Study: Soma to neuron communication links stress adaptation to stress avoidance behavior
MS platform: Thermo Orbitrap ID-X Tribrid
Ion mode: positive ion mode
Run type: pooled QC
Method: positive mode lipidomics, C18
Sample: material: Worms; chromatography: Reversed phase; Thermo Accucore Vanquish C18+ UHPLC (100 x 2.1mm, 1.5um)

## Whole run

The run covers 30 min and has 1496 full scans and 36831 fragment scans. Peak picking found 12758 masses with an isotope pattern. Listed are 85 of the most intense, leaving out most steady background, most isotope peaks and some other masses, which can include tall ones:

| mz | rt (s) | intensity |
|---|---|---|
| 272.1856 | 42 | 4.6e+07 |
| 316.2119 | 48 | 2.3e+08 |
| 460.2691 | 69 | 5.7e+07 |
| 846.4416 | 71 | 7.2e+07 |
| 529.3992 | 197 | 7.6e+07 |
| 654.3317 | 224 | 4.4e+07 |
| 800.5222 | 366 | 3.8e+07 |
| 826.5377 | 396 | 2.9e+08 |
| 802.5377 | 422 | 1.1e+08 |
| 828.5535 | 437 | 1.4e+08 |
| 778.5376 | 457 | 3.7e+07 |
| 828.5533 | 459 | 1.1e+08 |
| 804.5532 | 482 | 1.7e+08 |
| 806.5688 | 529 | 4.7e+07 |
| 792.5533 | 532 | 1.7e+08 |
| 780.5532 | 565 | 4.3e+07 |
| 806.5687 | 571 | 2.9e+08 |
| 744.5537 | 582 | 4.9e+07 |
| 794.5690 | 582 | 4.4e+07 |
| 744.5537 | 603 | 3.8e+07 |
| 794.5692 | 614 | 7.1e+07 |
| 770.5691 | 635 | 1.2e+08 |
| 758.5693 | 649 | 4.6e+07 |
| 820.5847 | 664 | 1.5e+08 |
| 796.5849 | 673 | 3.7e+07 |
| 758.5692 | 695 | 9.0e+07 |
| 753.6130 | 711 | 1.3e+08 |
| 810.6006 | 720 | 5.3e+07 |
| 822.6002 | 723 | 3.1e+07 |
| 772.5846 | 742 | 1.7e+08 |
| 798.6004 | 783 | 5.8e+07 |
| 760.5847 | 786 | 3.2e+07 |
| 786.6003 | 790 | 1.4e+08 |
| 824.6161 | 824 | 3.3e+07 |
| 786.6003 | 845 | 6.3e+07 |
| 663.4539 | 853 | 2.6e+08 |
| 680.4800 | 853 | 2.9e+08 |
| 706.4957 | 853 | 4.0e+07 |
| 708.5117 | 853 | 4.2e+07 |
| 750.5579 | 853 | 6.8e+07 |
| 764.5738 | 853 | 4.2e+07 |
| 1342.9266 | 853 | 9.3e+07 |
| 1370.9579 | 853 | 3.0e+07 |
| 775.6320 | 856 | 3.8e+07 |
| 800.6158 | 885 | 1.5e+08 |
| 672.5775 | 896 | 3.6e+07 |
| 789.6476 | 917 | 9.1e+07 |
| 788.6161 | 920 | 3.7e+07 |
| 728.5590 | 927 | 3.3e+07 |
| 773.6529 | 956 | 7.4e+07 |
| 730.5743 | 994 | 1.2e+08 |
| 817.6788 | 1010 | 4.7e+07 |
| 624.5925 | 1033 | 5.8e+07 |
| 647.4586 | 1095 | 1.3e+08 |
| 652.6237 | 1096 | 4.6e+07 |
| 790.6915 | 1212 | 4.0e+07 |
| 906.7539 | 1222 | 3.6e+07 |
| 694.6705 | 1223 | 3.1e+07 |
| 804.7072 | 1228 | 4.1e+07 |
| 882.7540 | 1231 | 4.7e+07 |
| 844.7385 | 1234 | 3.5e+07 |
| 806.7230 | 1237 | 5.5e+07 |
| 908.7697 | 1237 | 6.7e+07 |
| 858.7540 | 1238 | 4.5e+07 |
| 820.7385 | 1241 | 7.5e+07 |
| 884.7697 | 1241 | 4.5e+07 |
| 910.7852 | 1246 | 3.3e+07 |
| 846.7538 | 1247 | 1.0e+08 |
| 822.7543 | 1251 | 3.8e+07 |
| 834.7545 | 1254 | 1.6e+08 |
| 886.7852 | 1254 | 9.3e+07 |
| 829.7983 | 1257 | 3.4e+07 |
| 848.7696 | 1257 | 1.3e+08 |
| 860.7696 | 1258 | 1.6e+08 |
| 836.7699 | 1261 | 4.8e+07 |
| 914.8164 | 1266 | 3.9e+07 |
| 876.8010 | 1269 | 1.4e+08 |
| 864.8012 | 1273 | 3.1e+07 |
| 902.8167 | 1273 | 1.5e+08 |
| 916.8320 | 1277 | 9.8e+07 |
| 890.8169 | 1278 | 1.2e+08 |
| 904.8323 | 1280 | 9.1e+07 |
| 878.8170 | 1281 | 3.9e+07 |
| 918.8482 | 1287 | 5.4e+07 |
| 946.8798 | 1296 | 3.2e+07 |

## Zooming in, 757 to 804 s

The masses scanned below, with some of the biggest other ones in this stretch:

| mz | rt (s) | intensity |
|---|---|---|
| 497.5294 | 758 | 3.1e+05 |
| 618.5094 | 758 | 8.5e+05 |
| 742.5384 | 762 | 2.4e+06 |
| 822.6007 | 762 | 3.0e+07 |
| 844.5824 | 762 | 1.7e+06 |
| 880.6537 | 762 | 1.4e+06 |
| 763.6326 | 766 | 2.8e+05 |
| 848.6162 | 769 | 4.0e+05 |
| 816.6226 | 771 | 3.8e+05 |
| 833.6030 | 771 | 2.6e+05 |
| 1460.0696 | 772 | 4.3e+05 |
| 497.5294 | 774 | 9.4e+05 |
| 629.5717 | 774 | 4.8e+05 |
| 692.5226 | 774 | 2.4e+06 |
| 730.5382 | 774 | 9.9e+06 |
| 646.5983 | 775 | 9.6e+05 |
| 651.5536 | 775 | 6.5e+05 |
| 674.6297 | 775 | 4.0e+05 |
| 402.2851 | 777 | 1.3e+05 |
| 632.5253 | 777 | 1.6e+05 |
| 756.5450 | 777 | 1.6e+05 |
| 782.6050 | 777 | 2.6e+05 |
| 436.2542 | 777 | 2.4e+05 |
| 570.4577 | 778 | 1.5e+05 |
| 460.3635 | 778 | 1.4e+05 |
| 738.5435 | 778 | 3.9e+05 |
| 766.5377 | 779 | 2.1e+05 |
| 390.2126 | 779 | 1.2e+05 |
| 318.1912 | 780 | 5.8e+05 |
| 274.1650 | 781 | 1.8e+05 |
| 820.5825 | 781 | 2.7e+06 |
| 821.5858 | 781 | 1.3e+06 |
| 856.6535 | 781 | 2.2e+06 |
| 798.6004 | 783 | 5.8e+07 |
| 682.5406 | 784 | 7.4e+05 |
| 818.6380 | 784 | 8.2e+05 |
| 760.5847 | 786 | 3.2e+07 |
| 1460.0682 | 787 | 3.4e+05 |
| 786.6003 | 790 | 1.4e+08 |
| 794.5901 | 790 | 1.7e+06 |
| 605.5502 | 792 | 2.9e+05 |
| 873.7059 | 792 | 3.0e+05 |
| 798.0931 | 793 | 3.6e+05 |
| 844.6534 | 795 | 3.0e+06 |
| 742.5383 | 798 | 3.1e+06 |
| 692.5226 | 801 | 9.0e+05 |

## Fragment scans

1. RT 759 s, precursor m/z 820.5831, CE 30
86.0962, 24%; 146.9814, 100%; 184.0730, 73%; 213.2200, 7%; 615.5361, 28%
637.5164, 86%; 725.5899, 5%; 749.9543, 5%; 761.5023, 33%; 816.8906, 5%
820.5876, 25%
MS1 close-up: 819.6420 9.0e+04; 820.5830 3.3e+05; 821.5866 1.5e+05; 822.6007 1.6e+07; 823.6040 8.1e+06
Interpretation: Best ion formula, uncertain: C45H84NNaO8P+.
Assigned peaks: 86.0962 C5H12N+; 146.9814 C2H5NaO4P+; 213.2200 C14H29O+; 615.5361 C43H69NO+•; 820.5876 C45H84NNaO8P+ precursor

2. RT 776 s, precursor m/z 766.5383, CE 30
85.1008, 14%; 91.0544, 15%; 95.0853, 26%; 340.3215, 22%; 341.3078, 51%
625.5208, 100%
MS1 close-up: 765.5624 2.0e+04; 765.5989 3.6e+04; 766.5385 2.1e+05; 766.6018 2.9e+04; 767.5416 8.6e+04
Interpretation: Fragments are those of a phosphatidylethanolamine. Mass fits PE 38:5, C43H76NO8P, as [M+H]+.
Assigned peaks: 85.1008 C6H13+; 91.0544 C7H7+; 95.0853 C7H11+; 340.3215 C21H42NO2+; 341.3078 C24H39N+•

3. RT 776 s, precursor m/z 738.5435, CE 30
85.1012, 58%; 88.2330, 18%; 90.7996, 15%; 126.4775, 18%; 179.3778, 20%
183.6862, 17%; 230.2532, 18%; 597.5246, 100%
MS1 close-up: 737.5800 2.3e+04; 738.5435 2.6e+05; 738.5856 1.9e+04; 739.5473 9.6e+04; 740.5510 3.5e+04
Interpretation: Best ion formula, uncertain: C42H77NO7P+. Estimated probability 0.62.
Assigned peaks: 85.1012 C6H13+; 597.5246 C40H69O3+

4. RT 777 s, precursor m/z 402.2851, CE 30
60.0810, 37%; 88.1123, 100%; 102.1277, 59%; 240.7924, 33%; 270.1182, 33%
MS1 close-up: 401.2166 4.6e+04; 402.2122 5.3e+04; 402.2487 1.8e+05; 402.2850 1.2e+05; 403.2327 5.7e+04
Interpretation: Best ion formula, uncertain: C21H40NO6+. This scan alone may not settle the call. Estimated probability 0.82. The spectrum may be mixed.
Assigned peaks: 60.0810 C3H10N+; 88.1123 C5H14N+; 102.1277 C6H16N+

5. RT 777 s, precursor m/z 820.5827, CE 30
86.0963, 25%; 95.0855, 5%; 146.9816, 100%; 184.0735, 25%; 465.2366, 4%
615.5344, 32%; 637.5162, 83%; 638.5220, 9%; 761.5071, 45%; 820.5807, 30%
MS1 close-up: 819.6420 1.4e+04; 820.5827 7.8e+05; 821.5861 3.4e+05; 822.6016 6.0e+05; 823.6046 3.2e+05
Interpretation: Best ion formula, uncertain: C45H84NNaO8P+.
Assigned peaks: 86.0963 C5H12N+; 95.0855 C7H11+; 146.9816 C2H5NaO4P+; 465.2366 C23H39NaO6P+; 615.5344 C40H71O4+; 761.5071 C42H75NaO8P+; 820.5807 C45H84NNaO8P+ precursor

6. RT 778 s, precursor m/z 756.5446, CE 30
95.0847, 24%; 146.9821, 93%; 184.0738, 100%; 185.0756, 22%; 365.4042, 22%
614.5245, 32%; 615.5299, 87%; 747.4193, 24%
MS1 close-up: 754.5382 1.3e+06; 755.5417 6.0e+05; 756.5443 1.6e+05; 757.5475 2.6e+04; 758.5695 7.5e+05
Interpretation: Best ion formula, uncertain: C42H77NO8P+. The selected precursor is its M+2 isotope peak.

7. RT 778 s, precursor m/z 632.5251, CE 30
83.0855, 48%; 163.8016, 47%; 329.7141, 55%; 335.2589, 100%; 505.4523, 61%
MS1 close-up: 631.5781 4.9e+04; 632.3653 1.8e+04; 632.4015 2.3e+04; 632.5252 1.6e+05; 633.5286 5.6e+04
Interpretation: Best ion formula, uncertain: C39H70NO5+.

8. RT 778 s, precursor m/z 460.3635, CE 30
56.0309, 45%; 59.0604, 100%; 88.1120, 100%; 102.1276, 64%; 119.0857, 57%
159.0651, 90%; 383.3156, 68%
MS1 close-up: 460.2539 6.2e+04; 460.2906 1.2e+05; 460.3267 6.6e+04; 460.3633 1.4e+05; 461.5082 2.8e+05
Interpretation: Best ion formula, uncertain: C25H50NO6+. Estimated probability 0.80. The spectrum may be mixed.
Assigned peaks: 119.0857 C9H11+; 159.0651 C7H11O4+; 383.3156 C23H43O4+

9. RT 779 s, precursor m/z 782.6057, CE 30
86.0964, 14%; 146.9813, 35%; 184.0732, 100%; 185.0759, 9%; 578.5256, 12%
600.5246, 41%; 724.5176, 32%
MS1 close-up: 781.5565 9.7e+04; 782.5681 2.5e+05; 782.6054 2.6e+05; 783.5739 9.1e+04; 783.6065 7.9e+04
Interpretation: Best ion formula, uncertain: C45H85NO7P+.
Assigned peaks: 86.0964 C5H12N+; 184.0732 C5H15NO4P+; 578.5256 C33H73NO4P+

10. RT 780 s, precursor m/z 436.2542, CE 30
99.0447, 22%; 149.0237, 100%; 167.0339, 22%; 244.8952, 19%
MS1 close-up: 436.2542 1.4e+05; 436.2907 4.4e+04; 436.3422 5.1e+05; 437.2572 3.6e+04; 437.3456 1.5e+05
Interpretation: Best ion formula, uncertain: C20H38NO9+. Another ion of the same compound would help confirm this. Estimated probability 0.70. The spectrum may be mixed.
Assigned peaks: 99.0447 C5H7O2+; 149.0237 C8H5O3+; 167.0339 C8H7O4+

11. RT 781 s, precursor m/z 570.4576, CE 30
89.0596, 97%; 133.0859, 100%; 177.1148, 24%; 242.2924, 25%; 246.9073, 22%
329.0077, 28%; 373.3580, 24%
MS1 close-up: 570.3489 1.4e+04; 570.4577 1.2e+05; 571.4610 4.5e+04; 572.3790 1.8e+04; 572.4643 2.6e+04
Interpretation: Composition C29H64NO9+; not identified further. Estimated probability 0.97. Likely class: Organooxygen compounds.
Assigned peaks: 89.0596 C4H9O2+; 133.0859 C6H13O3+; 177.1148 C11H15NO+•

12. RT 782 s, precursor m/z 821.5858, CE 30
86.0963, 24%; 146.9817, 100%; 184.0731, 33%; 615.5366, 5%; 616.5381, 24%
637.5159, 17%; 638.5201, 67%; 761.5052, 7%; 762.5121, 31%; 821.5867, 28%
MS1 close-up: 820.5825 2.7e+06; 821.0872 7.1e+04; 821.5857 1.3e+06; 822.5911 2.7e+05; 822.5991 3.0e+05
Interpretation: Best ion formula, uncertain: C47H83NO8P+. The selected precursor is its M+1 isotope peak.

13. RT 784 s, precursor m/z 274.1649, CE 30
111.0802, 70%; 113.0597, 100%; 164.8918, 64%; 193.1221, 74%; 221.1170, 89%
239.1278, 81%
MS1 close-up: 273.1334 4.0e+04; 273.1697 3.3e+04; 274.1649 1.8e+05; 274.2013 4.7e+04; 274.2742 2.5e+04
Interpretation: Ion C13H24NO5+, likely [M+NH4]+ of C13H20O5; structure open. Estimated probability 0.93.
Assigned peaks: 111.0802 C7H11O+; 113.0597 C6H9O2+; 193.1221 C12H17O2+; 221.1170 C13H17O3+; 239.1278 C13H19O4+

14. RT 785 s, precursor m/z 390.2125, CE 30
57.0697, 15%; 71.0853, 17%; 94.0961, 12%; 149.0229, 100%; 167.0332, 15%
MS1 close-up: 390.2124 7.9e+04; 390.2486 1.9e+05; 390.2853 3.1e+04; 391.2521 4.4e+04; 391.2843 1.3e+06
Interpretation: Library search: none. No formula scored well. By mass alone: 71.0853 C5H11+, 57.0697 C4H9+. The spectrum may be mixed.

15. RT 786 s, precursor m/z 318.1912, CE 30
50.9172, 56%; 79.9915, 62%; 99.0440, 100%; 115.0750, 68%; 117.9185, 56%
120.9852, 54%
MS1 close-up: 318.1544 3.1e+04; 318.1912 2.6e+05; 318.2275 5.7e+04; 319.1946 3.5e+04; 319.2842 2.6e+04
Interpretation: Best ion formula, uncertain: C15H28NO6+. This scan alone may not settle the call. Much of the strong signal is not assigned to this ion.

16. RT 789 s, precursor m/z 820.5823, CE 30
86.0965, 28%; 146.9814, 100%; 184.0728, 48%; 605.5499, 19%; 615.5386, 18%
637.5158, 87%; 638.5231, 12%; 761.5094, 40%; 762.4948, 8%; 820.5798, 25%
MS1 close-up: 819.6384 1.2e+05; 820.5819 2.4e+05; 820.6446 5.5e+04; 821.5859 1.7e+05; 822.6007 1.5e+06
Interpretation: Best ion formula, uncertain: C45H84NNaO8P+.
Assigned peaks: 86.0965 C5H12N+; 146.9814 C2H5NaO4P+; 605.5499 C39H73O4+; 638.5231 C36H74NNaO4P+; 761.5094 C42H75NaO8P+; 820.5798 C45H84NNaO8P+ precursor

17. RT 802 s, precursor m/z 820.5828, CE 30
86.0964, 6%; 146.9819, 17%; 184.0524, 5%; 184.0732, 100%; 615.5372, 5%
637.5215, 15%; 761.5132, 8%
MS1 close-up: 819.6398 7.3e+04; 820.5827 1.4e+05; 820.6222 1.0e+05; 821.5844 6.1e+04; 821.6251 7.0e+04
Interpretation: Composition C45H84NNaO8P+; not identified further. Estimated probability 0.98. Likely class: Glycerophospholipids. Another ion of the same compound would help confirm this.
Assigned peaks: 86.0964 C5H12N+; 146.9819 C2H5NaO4P+

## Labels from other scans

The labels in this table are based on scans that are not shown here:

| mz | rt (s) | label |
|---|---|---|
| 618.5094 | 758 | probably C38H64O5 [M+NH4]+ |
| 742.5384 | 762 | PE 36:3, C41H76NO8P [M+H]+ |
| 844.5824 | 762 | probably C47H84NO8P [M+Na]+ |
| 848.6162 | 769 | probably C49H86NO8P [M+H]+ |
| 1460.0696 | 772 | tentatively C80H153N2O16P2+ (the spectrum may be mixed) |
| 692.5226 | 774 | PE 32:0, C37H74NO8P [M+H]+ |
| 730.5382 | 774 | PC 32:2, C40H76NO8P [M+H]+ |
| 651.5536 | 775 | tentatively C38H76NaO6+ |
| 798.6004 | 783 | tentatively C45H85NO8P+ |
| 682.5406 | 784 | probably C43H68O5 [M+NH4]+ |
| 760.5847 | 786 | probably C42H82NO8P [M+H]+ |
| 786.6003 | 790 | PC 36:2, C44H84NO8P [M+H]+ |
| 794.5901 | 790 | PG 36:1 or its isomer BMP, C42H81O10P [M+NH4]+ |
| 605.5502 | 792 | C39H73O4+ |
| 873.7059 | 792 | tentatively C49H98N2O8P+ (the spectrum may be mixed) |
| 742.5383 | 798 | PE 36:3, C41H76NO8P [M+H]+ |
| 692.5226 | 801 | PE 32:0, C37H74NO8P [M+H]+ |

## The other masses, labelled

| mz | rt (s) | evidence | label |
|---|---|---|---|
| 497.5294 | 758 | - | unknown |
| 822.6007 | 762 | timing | probably [M+H]+ of the molecule that gives 844.5824 (C47H84NO8P) |
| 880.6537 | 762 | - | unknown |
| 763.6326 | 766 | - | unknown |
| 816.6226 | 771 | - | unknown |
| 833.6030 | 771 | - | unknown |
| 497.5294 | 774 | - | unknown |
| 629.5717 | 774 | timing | probably [M+H]+ of the molecule that gives 651.5536 (tentatively C38H76O6) |
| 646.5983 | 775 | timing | probably [M+NH4]+ of the molecule that gives 651.5536 (tentatively C38H76O6) |
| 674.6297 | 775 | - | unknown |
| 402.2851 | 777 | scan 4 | tentatively C21H40NO6+ (the spectrum may be mixed) |
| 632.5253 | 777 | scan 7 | tentatively C39H70NO5+ |
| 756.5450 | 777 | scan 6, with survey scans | probably an isotope peak of 754.5384 |
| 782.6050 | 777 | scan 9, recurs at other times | tentatively C45H85NO7P+ (perhaps background, or a peak's tail) |
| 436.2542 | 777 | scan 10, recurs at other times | tentatively C20H38NO9+ (the spectrum may be mixed) (perhaps background, or a peak's tail) |
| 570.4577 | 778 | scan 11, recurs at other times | C29H64NO9+ (perhaps background, or a peak's tail) |
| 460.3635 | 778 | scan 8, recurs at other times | tentatively C25H50NO6+ (the spectrum may be mixed) (perhaps background, or a peak's tail) |
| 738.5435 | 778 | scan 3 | tentatively C42H77NO7P+ |
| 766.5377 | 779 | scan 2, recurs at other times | PE 38:5, C43H76NO8P [M+H]+ (perhaps background, or a peak's tail) |
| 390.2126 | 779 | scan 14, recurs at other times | unknown (perhaps background, or a peak's tail) |
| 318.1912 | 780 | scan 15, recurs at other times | tentatively C15H28NO6+ (the spectrum may be mixed) (perhaps background, or a peak's tail) |
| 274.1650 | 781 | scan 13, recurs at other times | probably C13H20O5 [M+NH4]+ (perhaps background, or a peak's tail) |
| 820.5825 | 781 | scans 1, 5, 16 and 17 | tentatively C45H84NNaO8P+ |
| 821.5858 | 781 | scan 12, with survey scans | probably an isotope peak of 820.5825 |
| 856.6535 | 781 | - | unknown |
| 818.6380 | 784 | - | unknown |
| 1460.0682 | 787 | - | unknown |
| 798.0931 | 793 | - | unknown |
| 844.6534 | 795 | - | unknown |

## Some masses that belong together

- At 762 s, 2 masses probably come from one molecule, C47H84NO8P: 844.5824 [M+Na]+ and 822.6007 [M+H]+.
- At 775 s, 3 masses probably come from one molecule, C38H76O6: 651.5536 [M+Na]+, 629.5717 [M+H]+ and 646.5983 [M+NH4]+.